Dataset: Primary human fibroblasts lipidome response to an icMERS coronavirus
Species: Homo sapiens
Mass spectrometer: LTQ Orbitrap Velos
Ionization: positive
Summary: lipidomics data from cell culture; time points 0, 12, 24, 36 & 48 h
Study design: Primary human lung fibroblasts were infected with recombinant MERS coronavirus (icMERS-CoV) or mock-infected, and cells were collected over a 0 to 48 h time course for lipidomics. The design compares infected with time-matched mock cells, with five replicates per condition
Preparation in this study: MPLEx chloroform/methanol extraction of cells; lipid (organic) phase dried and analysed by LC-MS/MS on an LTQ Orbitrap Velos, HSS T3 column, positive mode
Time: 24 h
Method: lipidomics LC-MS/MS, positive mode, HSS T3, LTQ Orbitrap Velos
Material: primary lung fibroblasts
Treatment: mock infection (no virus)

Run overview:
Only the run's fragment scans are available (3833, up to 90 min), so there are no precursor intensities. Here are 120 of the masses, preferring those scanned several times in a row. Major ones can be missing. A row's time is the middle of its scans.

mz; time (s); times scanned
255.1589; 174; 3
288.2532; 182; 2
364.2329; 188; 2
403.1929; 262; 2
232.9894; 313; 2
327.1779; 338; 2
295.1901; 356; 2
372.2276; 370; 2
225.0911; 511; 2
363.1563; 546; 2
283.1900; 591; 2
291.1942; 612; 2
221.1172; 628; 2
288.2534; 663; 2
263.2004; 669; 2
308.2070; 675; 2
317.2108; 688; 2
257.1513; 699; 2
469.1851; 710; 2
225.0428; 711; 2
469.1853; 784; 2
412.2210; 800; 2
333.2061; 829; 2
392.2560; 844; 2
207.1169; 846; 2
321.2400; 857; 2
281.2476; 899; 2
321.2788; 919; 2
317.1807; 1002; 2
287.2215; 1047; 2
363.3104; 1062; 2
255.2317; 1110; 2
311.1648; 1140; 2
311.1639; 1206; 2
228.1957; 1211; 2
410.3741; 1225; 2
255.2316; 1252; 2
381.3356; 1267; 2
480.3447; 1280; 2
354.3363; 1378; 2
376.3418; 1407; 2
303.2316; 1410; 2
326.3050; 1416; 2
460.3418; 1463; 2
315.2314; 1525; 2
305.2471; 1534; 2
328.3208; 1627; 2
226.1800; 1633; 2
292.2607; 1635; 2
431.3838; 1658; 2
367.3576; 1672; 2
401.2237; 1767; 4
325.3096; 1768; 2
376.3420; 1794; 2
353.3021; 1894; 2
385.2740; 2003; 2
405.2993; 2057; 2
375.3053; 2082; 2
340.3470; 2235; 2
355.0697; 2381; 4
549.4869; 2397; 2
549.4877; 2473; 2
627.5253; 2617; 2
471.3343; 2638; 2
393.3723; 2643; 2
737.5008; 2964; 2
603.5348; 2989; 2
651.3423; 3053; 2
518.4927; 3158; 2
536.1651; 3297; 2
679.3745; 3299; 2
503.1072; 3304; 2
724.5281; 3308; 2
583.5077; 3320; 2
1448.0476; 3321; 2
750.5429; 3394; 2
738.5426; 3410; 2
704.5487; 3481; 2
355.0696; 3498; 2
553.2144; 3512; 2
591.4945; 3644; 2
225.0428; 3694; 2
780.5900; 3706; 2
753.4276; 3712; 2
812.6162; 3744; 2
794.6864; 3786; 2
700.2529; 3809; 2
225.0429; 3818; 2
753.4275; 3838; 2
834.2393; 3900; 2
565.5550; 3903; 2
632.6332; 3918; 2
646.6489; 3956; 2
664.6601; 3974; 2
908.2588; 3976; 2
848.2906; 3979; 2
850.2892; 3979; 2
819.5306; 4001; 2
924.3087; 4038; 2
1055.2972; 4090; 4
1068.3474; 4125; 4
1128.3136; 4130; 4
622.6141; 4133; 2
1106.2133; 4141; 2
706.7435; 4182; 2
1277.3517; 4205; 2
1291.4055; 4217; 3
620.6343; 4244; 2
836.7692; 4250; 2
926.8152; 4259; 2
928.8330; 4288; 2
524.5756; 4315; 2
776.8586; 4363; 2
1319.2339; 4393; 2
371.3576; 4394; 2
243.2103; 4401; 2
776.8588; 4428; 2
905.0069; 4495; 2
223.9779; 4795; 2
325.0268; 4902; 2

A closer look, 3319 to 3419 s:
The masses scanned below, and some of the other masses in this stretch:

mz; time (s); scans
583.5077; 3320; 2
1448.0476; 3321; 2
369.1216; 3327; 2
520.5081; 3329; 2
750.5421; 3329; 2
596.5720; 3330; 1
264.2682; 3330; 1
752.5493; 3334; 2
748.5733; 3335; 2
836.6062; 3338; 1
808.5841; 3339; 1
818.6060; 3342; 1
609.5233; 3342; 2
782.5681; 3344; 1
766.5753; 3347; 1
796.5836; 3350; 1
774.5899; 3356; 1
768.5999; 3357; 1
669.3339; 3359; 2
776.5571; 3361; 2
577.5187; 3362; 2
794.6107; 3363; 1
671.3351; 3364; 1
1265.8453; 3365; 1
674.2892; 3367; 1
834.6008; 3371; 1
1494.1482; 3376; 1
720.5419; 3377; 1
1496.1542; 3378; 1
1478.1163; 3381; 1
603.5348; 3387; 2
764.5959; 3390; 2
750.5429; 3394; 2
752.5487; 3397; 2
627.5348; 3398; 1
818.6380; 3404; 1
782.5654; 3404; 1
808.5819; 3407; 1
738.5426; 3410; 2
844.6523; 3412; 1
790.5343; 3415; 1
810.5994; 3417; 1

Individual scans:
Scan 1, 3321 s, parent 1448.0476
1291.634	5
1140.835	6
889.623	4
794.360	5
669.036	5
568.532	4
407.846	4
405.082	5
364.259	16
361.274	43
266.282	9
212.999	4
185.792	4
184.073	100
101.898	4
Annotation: Tentatively the lipid PE O-36:5 (C41H74NO7P, [2M+H]+). This ion alone may not settle the call.
Fragment ions:
- 184.073 = C5H15NO4P+
- 212.999 = C3H5N2O9+
- 361.274 = C23H37O3+

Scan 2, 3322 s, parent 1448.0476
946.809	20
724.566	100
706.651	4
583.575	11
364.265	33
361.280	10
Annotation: Tentative composition C82H149N2O14P2+. This ion alone may not settle the call. Much of the strong signal is not assigned to this ion.

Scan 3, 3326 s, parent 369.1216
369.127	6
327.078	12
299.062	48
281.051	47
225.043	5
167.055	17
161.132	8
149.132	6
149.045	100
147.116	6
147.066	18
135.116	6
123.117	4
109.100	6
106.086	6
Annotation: By mass alone: 161.132 C12H17+, 149.132 C11H17+, 135.116 C10H15+, 106.086 C4H12NO2+. No formula scored well. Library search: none.

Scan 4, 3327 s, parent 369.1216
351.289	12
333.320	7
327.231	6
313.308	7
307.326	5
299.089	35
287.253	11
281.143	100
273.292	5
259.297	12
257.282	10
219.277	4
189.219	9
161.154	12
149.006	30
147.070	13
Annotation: Reads as siloxane background ion. A better scan would help confirm this.

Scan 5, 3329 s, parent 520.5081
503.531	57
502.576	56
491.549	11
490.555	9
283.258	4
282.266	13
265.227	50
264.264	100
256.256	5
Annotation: Tentative composition C34H66NO2+. Much of the strong signal is not assigned to this ion.

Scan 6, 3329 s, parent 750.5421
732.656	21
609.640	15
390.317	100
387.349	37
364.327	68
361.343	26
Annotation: The ion is C43H77NO7P+. A better scan would help confirm this.

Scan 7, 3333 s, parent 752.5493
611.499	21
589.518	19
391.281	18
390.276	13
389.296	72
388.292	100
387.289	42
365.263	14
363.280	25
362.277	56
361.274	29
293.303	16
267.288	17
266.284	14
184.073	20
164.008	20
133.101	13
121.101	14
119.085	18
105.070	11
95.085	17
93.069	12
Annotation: Tentative composition C43H77NO7P+. The selected precursor is its M+2 isotope peak.

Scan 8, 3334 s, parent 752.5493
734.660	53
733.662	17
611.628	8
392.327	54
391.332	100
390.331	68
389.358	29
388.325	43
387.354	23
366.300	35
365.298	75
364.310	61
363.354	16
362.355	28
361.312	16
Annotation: Tentatively the lipid PE 38:4 (C43H78NO8P, [M+H-H2O]+). The selected precursor is its M+2 isotope peak.

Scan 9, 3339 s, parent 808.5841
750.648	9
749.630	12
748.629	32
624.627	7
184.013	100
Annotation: Tentative composition C46H83NO8P+.

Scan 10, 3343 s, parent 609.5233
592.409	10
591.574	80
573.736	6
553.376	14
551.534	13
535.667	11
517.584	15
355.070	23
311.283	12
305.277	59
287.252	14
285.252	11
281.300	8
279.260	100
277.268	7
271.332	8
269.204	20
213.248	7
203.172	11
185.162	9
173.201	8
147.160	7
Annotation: By mass alone: 173.201 C10H25N2+, 147.160 C6H19N4+. No formula scored well. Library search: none.

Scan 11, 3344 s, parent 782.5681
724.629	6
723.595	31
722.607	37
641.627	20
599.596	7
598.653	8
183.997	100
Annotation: The ion is C44H81NO8P+. A better scan would help confirm this. Much of the strong signal is not assigned to this ion.

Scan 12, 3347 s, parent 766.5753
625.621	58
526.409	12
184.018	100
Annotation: Tentative composition C44H81NO7P+. A better scan would help confirm this. Much of the strong signal is not assigned to this ion.

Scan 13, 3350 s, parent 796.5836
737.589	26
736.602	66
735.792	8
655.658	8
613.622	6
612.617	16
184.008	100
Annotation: Tentative composition C45H83NO8P+. A better scan would help confirm this.

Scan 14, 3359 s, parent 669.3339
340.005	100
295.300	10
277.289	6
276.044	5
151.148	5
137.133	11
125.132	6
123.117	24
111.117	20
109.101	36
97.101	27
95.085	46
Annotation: By mass alone: 137.133 C10H17+, 125.132 C9H17+, 123.117 C9H15+, 111.117 C8H15+, 109.101 C8H13+, 97.101 C7H13+, 95.085 C7H11+. No formula scored well. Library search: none.

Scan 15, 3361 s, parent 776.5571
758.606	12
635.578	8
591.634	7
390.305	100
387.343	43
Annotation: The ion is C45H79NO7P+. Class: Glycerophospholipids. A better scan would help confirm this.
Fragment ions:
- 635.578 = C44H75O2+

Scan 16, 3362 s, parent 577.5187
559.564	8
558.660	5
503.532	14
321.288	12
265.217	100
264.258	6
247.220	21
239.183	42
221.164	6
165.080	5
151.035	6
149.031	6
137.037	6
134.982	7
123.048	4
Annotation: Tentative composition C37H69O4+.
Fragment ions:
- 265.217 = C17H29O2+

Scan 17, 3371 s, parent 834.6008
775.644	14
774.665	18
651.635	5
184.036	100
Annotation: Tentative composition C48H85NO8P+. A better scan would help confirm this.
Fragment ions:
- 184.036 = C8H8O5+•

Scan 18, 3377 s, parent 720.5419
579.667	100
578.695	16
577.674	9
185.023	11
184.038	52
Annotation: Tentative composition C39H77NO8P+. The selected precursor is its M+2 isotope peak.

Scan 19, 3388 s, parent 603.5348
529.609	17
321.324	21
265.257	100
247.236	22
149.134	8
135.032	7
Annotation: Tentative composition C39H71O4+. Much of the strong signal is not assigned to this ion.

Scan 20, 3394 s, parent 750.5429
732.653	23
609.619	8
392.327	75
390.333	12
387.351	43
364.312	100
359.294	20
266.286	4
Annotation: The ion is C43H77NO7P+. Class: Glycerophospholipids. A better scan would help confirm this.
Fragment ions:
- 359.294 = C24H39O2+
- 387.351 = C26H45NO+•
- 392.327 = C25H44O3+•

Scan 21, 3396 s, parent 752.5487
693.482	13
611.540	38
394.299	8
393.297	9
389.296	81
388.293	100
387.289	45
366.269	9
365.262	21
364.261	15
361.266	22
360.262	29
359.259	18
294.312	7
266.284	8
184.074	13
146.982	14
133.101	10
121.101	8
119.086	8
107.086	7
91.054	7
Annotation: By mass alone: 133.101 C10H13+, 121.101 C9H13+, 119.086 C9H11+, 107.086 C8H11+, 91.054 C7H7+. No formula scored well. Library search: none.

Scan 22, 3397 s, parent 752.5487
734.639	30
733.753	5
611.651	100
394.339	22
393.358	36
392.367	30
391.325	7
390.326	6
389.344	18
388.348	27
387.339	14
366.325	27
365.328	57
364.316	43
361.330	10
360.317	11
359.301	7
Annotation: Tentative composition C43H77NO7P+. The selected precursor is its M+2 isotope peak.

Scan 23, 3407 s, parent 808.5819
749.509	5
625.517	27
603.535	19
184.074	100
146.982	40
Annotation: Tentatively the lipid PC 38:5 (C46H82NO8P, [M+H]+). A better scan would help confirm this.
Fragment ions:
- 184.074 = C5H15NO4P+
- 603.535 = C39H71O4+
- 749.509 = C43H74O8P+ loss of C3H9N

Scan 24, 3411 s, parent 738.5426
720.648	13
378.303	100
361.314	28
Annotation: The ion is C42H77NO7P+. Class: Glycerophospholipids. A better scan would help confirm this.

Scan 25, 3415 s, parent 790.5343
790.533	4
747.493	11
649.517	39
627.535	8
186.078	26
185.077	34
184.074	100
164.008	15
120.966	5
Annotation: Tentative composition C43H78NNaO8P+. A better scan would help confirm this.
Fragment ions:
- 164.008 = C2H8NNaO4P+
- 627.535 = C41H71O4+
- 747.493 = C41H73NaO8P+ loss of C2H5N
- 790.533 = C43H78NNaO8P+ (precursor)

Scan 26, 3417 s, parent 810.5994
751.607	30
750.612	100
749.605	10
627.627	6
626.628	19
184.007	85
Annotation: Tentative composition C46H85NO8P+. A better scan would help confirm this.

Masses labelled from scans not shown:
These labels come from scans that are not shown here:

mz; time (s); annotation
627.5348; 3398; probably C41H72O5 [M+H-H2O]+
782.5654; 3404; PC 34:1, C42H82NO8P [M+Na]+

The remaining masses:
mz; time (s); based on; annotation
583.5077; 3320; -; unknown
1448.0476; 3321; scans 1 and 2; tentatively PE O-36:5, C41H74NO7P [2M+H]+
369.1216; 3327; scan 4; probably a siloxane background ion
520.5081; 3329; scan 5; tentatively C34H66NO2+ (the spectrum may be mixed)
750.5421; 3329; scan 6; probably C43H77NO7P+
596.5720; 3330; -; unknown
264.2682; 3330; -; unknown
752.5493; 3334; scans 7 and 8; perhaps an isotope peak of C43H77NO7P+
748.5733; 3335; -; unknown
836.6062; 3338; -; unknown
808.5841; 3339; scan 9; tentatively C46H83NO8P+
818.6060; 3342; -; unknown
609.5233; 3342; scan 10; unknown
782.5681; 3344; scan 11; probably C44H81NO8P+ (the spectrum may be mixed)
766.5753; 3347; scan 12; tentatively C44H81NO7P+ (the spectrum may be mixed)
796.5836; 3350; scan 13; tentatively C45H83NO8P+
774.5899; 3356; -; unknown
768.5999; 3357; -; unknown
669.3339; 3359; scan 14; unknown
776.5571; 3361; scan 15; probably C45H79NO7P+
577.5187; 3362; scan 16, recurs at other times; tentatively C37H69O4+ (perhaps background, or a peak's tail)
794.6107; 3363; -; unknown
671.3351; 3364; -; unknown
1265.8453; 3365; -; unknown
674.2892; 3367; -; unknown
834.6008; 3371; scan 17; tentatively C48H85NO8P+
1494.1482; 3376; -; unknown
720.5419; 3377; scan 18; perhaps an isotope peak of C39H77NO8P+
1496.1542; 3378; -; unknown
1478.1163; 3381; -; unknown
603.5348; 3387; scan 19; tentatively C39H71O4+ (the spectrum may be mixed)
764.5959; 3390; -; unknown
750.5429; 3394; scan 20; probably C43H77NO7P+
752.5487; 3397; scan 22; perhaps an isotope peak of C43H77NO7P+
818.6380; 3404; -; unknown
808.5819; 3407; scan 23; tentatively PC 38:5, C46H82NO8P [M+H]+
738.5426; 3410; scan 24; probably C42H77NO7P+
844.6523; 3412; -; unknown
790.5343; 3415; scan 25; tentatively C43H78NNaO8P+
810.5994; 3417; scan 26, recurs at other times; tentatively C46H85NO8P+ (perhaps background, or a peak's tail)